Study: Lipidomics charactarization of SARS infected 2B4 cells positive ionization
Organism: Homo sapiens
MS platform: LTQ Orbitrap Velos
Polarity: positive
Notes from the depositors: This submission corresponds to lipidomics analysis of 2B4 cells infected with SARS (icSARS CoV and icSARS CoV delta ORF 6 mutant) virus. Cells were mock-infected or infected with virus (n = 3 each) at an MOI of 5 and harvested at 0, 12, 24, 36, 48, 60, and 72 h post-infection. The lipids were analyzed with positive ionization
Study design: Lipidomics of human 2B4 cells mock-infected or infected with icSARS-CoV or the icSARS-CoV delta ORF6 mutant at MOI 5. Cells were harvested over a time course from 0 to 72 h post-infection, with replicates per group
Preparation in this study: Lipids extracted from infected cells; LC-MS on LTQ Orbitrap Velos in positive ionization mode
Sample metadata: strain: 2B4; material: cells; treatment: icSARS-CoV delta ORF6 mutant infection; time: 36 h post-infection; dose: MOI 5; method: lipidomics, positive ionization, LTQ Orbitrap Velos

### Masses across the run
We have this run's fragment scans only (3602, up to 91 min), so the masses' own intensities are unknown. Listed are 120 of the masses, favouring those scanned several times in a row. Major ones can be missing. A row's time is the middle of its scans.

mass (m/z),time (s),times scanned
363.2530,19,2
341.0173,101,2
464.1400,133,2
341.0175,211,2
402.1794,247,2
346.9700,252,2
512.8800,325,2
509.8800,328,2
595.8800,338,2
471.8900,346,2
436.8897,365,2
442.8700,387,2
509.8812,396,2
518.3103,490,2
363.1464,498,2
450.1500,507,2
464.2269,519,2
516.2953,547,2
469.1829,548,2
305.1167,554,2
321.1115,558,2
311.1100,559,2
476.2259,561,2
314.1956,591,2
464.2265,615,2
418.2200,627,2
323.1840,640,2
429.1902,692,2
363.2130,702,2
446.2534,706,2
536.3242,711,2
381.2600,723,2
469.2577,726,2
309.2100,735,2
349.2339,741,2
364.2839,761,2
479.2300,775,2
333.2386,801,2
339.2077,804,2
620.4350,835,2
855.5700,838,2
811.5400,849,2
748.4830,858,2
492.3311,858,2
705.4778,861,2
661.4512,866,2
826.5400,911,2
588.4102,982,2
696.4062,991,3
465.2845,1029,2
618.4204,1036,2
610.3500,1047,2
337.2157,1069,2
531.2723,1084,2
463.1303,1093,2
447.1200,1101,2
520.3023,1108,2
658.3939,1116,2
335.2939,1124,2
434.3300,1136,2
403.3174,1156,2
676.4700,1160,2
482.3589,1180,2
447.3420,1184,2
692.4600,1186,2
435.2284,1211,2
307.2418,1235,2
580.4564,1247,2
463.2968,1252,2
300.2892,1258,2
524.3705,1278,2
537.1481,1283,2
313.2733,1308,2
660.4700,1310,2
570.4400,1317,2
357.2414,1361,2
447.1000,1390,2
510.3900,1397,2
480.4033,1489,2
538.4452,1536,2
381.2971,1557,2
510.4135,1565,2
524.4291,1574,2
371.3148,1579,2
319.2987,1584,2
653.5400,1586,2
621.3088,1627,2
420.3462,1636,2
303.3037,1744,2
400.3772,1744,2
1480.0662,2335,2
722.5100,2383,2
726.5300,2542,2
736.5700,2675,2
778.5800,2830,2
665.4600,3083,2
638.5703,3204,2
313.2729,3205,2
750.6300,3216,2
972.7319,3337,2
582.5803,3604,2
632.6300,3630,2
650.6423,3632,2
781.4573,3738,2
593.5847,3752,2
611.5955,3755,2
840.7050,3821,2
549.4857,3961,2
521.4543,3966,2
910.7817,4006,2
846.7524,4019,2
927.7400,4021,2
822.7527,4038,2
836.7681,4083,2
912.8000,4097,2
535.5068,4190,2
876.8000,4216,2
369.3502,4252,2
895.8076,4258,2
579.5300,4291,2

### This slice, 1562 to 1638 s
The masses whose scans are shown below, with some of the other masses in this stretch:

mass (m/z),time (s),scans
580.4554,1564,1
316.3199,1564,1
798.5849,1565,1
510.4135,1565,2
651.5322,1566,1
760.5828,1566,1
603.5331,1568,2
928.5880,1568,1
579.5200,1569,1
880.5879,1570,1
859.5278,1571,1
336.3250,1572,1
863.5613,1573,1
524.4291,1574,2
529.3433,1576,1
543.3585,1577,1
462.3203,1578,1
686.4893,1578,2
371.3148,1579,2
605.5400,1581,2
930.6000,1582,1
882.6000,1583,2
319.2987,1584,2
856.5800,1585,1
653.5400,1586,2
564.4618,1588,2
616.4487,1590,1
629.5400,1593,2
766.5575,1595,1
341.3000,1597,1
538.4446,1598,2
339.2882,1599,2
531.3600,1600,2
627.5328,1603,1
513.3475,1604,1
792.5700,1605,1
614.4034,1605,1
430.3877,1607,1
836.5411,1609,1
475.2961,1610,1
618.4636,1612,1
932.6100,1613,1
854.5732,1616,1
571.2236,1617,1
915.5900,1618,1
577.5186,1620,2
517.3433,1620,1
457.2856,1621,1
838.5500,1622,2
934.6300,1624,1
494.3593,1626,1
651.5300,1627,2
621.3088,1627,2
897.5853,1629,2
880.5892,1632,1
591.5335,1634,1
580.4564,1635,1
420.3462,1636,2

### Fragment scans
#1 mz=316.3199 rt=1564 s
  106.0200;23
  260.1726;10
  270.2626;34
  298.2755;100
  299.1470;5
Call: Best ion formula, uncertain: C19H42NO2+.

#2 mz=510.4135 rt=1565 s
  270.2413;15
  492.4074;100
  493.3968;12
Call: Best ion formula, uncertain: C30H56NO5+. A better scan would help confirm this.

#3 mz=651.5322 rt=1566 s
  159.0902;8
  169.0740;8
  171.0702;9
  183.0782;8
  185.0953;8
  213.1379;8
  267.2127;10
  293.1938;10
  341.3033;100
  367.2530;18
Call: C43H71O4+; most likely C43H72O5 as [M+H-H2O]+. No structure assigned. Estimated probability 0.88. Class: Glycerolipids. A better scan would help confirm this.
Peak assignments:
- 341.3033 = C21H41O3+
- 185.0953 = C13H13O+

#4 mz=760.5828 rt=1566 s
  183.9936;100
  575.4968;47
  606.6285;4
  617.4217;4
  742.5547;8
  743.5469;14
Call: Best ion formula, uncertain: C42H83NO8P+. A better scan would help confirm this. Estimated probability 0.75.

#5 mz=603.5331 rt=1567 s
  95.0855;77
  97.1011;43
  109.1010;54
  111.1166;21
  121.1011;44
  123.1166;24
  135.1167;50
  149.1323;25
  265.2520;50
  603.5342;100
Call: C39H71O4+; most likely C39H72O5 as [M+H-H2O]+. No structure assigned. Estimated probability 0.96. Class: Glycerolipids.
Peak assignments:
- 603.5342 = C39H71O4+ (precursor)
- 265.2520 = C18H33O+
- 149.1323 = C11H17+
- 135.1167 = C10H15+
- 123.1166 = C9H15+
- 121.1011 = C9H13+
- 111.1166 = C8H15+
- 109.1010 = C8H13+
- 97.1011 = C7H13+
- 95.0855 = C7H11+

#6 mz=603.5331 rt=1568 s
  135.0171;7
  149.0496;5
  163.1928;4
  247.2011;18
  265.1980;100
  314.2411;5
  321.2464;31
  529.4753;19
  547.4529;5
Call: Best ion formula, uncertain: C39H71O4+. Some main peaks are unassigned, so the spectrum may be mixed.

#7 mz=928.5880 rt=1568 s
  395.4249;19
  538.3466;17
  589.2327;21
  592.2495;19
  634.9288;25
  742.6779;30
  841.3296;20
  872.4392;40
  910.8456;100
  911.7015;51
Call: Best ion formula, uncertain: C49H87NO13P+. A better scan would help confirm this. Some main peaks are unassigned, so the spectrum may be mixed.

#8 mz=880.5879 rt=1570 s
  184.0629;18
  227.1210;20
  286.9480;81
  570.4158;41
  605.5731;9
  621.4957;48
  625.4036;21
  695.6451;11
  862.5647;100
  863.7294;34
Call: Best ion formula, uncertain: C45H87NO13P+. A better scan would help confirm this.

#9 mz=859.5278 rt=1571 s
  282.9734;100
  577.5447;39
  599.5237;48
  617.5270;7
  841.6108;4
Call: Best ion formula, uncertain: C43H81NaO13P+. A better scan would help confirm this.

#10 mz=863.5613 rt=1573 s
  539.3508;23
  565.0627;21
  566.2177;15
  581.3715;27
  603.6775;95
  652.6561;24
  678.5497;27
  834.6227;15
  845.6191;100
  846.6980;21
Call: Best ion formula, uncertain: C45H84O13P+. A better scan would help confirm this. Some main peaks are unassigned, so the spectrum may be mixed.

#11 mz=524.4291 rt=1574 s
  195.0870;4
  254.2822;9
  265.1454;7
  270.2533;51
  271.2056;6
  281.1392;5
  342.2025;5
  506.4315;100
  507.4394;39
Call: Best ion formula, uncertain: C31H58NO5+. A better scan would help confirm this.

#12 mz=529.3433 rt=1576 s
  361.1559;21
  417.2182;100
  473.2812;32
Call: Best ion formula, uncertain: C32H50O4P+. Estimated probability 0.52.
Peak assignments:
- 473.2812 = C28H42O4P+
- 417.2182 = C24H34O4P+
- 361.1559 = C20H26O4P+

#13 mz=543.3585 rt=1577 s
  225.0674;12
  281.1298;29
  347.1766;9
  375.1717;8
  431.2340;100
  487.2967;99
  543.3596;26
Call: C33H52O4P+; most likely C33H51O4P as [M+H]+. No structure assigned. Estimated probability 0.90.
Peak assignments:
- 543.3596 = C33H52O4P+ (precursor)
- 487.2967 = C29H44O4P+
- 431.2340 = C25H36O4P+
- 375.1717 = C21H28O4P+
- 347.1766 = C20H28O3P+
- 281.1298 = C15H22O3P+
- 225.0674 = C11H14O3P+

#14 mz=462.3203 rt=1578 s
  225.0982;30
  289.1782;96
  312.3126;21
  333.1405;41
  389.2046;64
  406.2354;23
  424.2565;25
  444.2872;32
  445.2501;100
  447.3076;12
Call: Best ion formula, uncertain: C27H44NO5+. Some main peaks are unassigned, so the spectrum may be mixed.

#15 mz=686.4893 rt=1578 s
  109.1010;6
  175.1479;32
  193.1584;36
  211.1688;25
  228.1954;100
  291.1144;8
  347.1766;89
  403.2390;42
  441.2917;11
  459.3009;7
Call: Fragments with one fitting formula: 109.1010 C8H13+. Ranked ion formulas (unconfirmed): C41H69NO5P+, score 0.27.

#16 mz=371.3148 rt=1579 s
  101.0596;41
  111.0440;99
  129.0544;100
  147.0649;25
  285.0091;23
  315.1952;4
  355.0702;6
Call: [M+H]+ of C22H42O4, probably Di(2-ethylhexyl) adipate, CCCCC(CC)COC(=O)CCCCC(=O)OCC(CC)CCCC. Estimated probability 0.75. Class: Fatty Acyls.
Candidates for C22H42O4 [M+H]+, with the chance of each:
- Di(2-ethylhexyl) adipate, CCCCC(CC)COC(=O)CCCCC(=O)OCC(CC)CCCC, p=0.75
- Dioctyl adipate, CCCCCCCCOC(=O)CCCCC(=O)OCCCCCCCC, p=0.07
- not listed, p=0.18
Peak assignments:
- 147.0649 = C6H11O4+
- 129.0544 = C6H9O3+
- 111.0440 = C6H7O2+
- 101.0596 = C5H9O2+

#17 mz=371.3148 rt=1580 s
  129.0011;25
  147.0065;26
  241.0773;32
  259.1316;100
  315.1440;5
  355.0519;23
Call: Composition C22H43O4+; not identified further. A better scan would help confirm this. Some main peaks are unassigned, so the spectrum may be mixed.

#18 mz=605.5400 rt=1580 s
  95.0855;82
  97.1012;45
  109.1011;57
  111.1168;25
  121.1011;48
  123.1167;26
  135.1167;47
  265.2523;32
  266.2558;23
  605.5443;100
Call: Fragments with one fitting formula: 135.1167 C10H15+, 123.1167 C9H15+, 121.1011 C9H13+, 111.1168 C8H15+, 109.1011 C8H13+, 97.1012 C7H13+, 95.0855 C7H11+. Ranked ion formulas (unconfirmed): C39H74O2P+, score 0.81. The first would be C39H73O2P as [M+H]+.

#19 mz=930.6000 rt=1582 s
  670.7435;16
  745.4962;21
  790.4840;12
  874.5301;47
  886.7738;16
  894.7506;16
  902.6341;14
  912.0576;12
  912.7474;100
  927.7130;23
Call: Best ion formula, uncertain: C49H89NO13P+. Another ion of the same compound would help confirm this. Some main peaks are unassigned, so the spectrum may be mixed.

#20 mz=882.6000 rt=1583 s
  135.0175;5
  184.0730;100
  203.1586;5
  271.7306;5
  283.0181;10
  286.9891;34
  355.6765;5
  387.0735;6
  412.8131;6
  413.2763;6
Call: Level 3: PC 44:10 | C52H84NO8P | [M+H]+.
Peak assignments:
- 184.0730 = C5H15NO4P+

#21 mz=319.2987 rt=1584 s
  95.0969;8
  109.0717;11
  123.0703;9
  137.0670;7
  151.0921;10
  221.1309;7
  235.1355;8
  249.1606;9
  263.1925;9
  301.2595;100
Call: Composition C22H39O+; not identified further. A better scan would help confirm this. Some main peaks are unassigned, so the spectrum may be mixed.

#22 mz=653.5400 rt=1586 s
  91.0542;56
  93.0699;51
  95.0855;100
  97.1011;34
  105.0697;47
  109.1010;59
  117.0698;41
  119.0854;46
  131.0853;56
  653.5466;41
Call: Fragments with one fitting formula: 131.0853 C10H11+, 119.0854 C9H11+, 117.0698 C9H9+, 109.1010 C8H13+, 105.0697 C8H9+, 97.1011 C7H13+, 95.0855 C7H11+, 93.0699 C7H9+, 91.0542 C7H7+. Possible markers: 91.0542 (benzyl or tropylium). Ranked ion formulas (unconfirmed): C43H74O2P+, score 0.09.

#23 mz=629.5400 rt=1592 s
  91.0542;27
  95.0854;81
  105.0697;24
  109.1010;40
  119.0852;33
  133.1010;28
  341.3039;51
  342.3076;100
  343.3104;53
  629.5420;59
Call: Best ion formula, uncertain: C41H71O4+. The selected precursor is its M+2 isotope peak. Estimated probability 0.52.

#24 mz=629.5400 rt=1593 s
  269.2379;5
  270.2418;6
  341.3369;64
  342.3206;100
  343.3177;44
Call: Best ion formula, uncertain: C41H71O4+. The selected precursor is its M+2 isotope peak.

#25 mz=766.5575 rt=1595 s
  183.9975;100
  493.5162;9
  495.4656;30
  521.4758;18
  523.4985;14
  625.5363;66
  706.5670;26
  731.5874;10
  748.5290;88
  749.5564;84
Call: Best ion formula, uncertain: C40H81NO10P+. A better scan would help confirm this.

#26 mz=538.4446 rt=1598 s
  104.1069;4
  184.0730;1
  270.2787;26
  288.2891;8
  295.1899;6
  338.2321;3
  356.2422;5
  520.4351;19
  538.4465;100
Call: Best ion formula, uncertain: C32H60NO5+. Estimated probability 0.88.
Peak assignments:
- 538.4465 = C32H60NO5+ (precursor)
- 520.4351 = C32H58NO4+
- 356.2422 = C19H34NO5+
- 338.2321 = C19H32NO4+
- 295.1899 = C17H27O4+
- 288.2891 = C17H38NO2+
- 270.2787 = C17H36NO+
- 104.1069 = C5H14NO+

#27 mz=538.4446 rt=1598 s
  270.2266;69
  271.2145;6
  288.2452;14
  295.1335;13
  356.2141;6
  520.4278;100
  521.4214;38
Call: Best ion formula, uncertain: C32H60NO5+. A better scan would help confirm this.

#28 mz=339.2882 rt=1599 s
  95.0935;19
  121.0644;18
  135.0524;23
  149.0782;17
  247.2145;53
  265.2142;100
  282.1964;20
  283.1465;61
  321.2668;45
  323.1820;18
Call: Best ion formula, uncertain: C21H39O3+. A better scan would help confirm this. Some main peaks are unassigned, so the spectrum may be mixed.

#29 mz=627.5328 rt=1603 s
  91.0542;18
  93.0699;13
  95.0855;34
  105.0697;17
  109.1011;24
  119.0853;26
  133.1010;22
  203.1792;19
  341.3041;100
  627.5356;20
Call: C41H71O4+; most likely C41H72O5 as [M+H-H2O]+. No structure assigned. Estimated probability 0.95. Class: Glycerolipids.
Peak assignments:
- 627.5356 = C41H71O4+ (precursor)
- 341.3041 = C21H41O3+
- 203.1792 = C15H23+
- 133.1010 = C10H13+
- 119.0853 = C9H11+
- 109.1011 = C8H13+
- 105.0697 = C8H9+
- 95.0855 = C7H11+
- 93.0699 = C7H9+
- 91.0542 = C7H7+

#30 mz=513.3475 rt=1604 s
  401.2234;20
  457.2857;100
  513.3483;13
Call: Best ion formula, uncertain: C32H50O3P+. Estimated probability 0.72.
Candidates for C32H49O3P [M+H]+, with the chance of each:
- CC(C)COp1oc2c(C(C)(C)C)cc(C(C)(C)C)cc2c2cc(C(C)(C)C)cc(C(C)(C)C)c2o1, p=0.12
- CCCCOp1oc2c(C(C)(C)C)cc(C(C)(C)C)cc2c2cc(C(C)(C)C)cc(C(C)(C)C)c2o1 (in silico), p=0.08
- CC(C)COp1oc2c(CC(C)C)cc(CC(C)C)cc2c2cc(CC(C)C)cc(CC(C)C)c2o1, p=0.04
- not listed, p=0.76
Peak assignments:
- 513.3483 = C32H50O3P+ (precursor)
- 457.2857 = C28H42O3P+
- 401.2234 = C24H34O3P+

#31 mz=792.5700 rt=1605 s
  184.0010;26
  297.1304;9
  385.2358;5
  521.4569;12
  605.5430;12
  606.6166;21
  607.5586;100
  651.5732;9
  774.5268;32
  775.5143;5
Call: Probably PS 36:0, C42H82NO10P, as [M+H]+. Estimated probability 0.89.
Peak assignments:
- 606.6166 = C40H80NO2+
- 521.4569 = C33H61O4+
- 184.0010 = C3H7NO6P+

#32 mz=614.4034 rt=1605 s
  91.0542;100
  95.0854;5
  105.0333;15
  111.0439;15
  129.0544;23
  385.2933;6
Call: C36H56NO7+; most likely C36H52O7 as [M+NH4]+. No structure assigned. Estimated probability 0.87.
Peak assignments:
- 385.2933 = C22H41O5+
- 129.0544 = C6H9O3+
- 111.0439 = C6H7O2+
- 105.0333 = C7H5O+
- 95.0854 = C7H11+
- 91.0542 = C7H7+

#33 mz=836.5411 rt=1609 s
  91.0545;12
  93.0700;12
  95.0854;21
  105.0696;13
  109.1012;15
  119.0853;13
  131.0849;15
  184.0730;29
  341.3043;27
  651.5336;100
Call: [M+H]+ of PS 40:6, C46H78NO10P (rule-based lipid annotation).
Peak assignments:
- 341.3043 = C21H41O3+
- 131.0849 = C10H11+
- 119.0853 = C9H11+
- 109.1012 = C8H13+
- 105.0696 = C8H9+
- 95.0854 = C7H11+
- 93.0700 = C7H9+
- 91.0545 = C7H7+

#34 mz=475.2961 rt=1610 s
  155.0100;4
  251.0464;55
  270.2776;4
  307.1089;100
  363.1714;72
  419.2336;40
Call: C28H44O4P+; most likely C28H43O4P as [M+H]+. No structure assigned. Estimated probability 0.99. Class: Organic phosphoric acids and derivatives.
Candidates for C28H43O4P [M+H]+, with the chance of each:
- bis(2,4-ditert-butylphenyl) hydrogen phosphate, CC(C)(C)c1ccc(OP(=O)(O)Oc2ccc(C(C)(C)C)cc2C(C)(C)C)c(C(C)(C)C)c1, p=0.36
- not listed, p=0.64
Peak assignments:
- 419.2336 = C24H36O4P+
- 363.1714 = C20H28O4P+
- 307.1089 = C16H20O4P+
- 251.0464 = C12H12O4P+

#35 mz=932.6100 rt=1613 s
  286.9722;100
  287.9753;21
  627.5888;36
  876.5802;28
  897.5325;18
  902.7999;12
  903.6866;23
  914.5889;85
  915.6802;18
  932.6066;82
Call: Tentatively the lipid PI 40:5 (C49H85O13P, [M+NH4]+). The selected precursor is its M+2 isotope peak. Estimated probability 0.65.

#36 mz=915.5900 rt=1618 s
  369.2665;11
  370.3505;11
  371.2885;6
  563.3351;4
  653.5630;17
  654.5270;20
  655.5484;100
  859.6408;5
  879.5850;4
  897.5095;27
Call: Tentatively the lipid PI 40:4 (C49H87O13P, [M+H]+). A better scan would help confirm this. Estimated probability 0.69.
Peak assignments:
- 655.5484 = C39H75O7+
- 563.3351 = C28H52O9P+

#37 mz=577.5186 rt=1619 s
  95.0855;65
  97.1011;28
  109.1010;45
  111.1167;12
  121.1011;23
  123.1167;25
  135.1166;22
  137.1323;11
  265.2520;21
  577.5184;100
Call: Composition C37H69O4+; not identified further. Estimated probability 1.00. Class: Glycerolipids.
Peak assignments:
- 577.5184 = C37H69O4+ (precursor)
- 265.2520 = C18H33O+
- 137.1323 = C10H17+
- 135.1166 = C10H15+
- 123.1167 = C9H15+
- 121.1011 = C9H13+
- 111.1167 = C8H15+
- 109.1010 = C8H13+
- 97.1011 = C7H13+
- 95.0855 = C7H11+

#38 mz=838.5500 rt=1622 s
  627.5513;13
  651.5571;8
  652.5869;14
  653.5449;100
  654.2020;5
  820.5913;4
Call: Best ion formula, uncertain: C46H79NO10P+. The selected precursor is its M+2 isotope peak.

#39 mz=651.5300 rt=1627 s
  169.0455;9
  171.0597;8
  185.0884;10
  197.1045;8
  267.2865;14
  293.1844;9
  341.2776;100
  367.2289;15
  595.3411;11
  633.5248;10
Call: Composition C43H71O4+; not identified further. A better scan would help confirm this. Some main peaks are unassigned, so the spectrum may be mixed.

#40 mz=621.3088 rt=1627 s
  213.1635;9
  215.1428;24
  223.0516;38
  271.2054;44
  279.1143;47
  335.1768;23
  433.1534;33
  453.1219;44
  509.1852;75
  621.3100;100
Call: C33H51O7P2+; most likely C33H50O7P2 as [M+H]+. No structure assigned. Estimated probability 0.96. Class: Benzene and substituted derivatives.
Peak assignments:
- 621.3100 = C33H51O7P2+ (precursor)
- 509.1852 = C25H35O7P2+
- 453.1219 = C21H27O7P2+
- 433.1534 = C19H31O7P2+
- 335.1768 = C19H28O3P+
- 279.1143 = C15H20O3P+
- 271.2054 = C19H27O+
- 223.0516 = C11H12O3P+
- 215.1428 = C15H19O+
- 213.1635 = C16H21+

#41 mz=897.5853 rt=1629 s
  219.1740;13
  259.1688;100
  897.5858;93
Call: Best ion formula, uncertain: C49H86O12P+. Another ion of the same compound would help confirm this. Estimated probability 0.62.
Peak assignments:
- 897.5858 = C49H86O12P+ (precursor)
- 259.1688 = C17H23O2+
- 219.1740 = C15H23O+

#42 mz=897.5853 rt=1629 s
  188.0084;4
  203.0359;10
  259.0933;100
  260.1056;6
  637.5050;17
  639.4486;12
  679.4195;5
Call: Best ion formula, uncertain: C49H86O12P+. Another ion of the same compound would help confirm this. Estimated probability 0.59.
Peak assignments:
- 679.4195 = C34H64O11P+
- 639.4486 = C36H63O9+
- 637.5050 = C38H69O7+
- 259.0933 = C8H20O7P+

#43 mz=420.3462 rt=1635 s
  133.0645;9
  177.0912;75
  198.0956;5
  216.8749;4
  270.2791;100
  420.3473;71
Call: Best ion formula, uncertain: C26H46NO3+. Estimated probability 0.79. Class: Benzene and substituted derivatives.
Peak assignments:
- 420.3473 = C26H46NO3+ (precursor)
- 270.2791 = C17H36NO+
- 177.0912 = C11H13O2+
- 133.0645 = C9H9O+

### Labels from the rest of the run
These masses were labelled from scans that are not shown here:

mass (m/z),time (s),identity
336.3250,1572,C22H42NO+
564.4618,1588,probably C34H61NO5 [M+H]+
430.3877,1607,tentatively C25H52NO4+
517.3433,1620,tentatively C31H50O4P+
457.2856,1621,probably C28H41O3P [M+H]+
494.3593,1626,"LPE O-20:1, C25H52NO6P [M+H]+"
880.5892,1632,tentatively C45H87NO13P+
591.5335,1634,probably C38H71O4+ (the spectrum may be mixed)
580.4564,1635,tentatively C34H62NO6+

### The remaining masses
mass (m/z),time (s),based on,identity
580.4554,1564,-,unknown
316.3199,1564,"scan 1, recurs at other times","tentatively C19H42NO2+ (perhaps background, or a peak's tail)"
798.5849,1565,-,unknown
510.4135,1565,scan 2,tentatively C30H56NO5+
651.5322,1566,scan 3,probably C43H72O5 [M+H-H2O]+
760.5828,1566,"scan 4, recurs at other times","tentatively C42H83NO8P+ (perhaps background, or a peak's tail)"
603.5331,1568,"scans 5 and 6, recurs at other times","probably C39H72O5 [M+H-H2O]+ (perhaps background, or a peak's tail)"
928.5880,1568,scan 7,tentatively C49H87NO13P+ (the spectrum may be mixed)
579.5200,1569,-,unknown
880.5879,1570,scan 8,tentatively C45H87NO13P+
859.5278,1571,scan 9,tentatively C43H81NaO13P+
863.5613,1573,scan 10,tentatively C45H84O13P+ (the spectrum may be mixed)
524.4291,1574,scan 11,tentatively C31H58NO5+
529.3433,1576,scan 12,tentatively C32H50O4P+
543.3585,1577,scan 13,probably C33H51O4P [M+H]+
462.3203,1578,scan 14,tentatively C27H44NO5+ (the spectrum may be mixed)
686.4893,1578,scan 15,unknown
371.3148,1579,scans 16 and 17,"likely Di(2-ethylhexyl) adipate, C22H42O4 [M+H]+, usually a lab contaminant"
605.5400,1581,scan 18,unknown
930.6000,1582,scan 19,tentatively C49H89NO13P+ (the spectrum may be mixed)
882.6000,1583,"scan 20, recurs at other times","PC 44:10, C52H84NO8P [M+H]+ (perhaps background, or a peak's tail)"
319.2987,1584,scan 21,probably C22H39O+ (the spectrum may be mixed)
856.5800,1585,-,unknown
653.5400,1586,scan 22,unknown
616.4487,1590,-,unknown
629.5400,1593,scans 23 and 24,perhaps an isotope peak of C41H71O4+
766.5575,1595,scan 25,tentatively C40H81NO10P+
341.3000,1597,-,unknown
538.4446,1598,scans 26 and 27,tentatively C32H60NO5+
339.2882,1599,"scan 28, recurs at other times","tentatively C21H39O3+ (the spectrum may be mixed) (perhaps background, or a peak's tail)"
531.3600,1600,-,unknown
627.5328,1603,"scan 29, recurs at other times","probably C41H72O5 [M+H-H2O]+ (perhaps background, or a peak's tail)"
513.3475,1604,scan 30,tentatively C32H50O3P+
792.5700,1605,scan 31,"likely PS 36:0, C42H82NO10P [M+H]+"
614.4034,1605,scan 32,probably C36H52O7 [M+NH4]+
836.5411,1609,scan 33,"PS 40:6, C46H78NO10P [M+H]+"
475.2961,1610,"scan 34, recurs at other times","probably C28H43O4P [M+H]+ (perhaps background, or a peak's tail)"
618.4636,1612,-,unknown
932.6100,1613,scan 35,perhaps an isotope peak of C49H89NO13P+
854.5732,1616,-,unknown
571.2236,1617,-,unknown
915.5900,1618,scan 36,"tentatively PI 40:4, C49H87O13P [M+H]+"
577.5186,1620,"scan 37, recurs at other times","C37H69O4+ (perhaps background, or a peak's tail)"
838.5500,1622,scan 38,perhaps an isotope peak of C46H79NO10P+
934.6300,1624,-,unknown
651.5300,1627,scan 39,probably C43H71O4+ (the spectrum may be mixed)
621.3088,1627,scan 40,probably C33H50O7P2 [M+H]+
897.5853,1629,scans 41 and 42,tentatively C49H86O12P+
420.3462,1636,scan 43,tentatively C26H46NO3+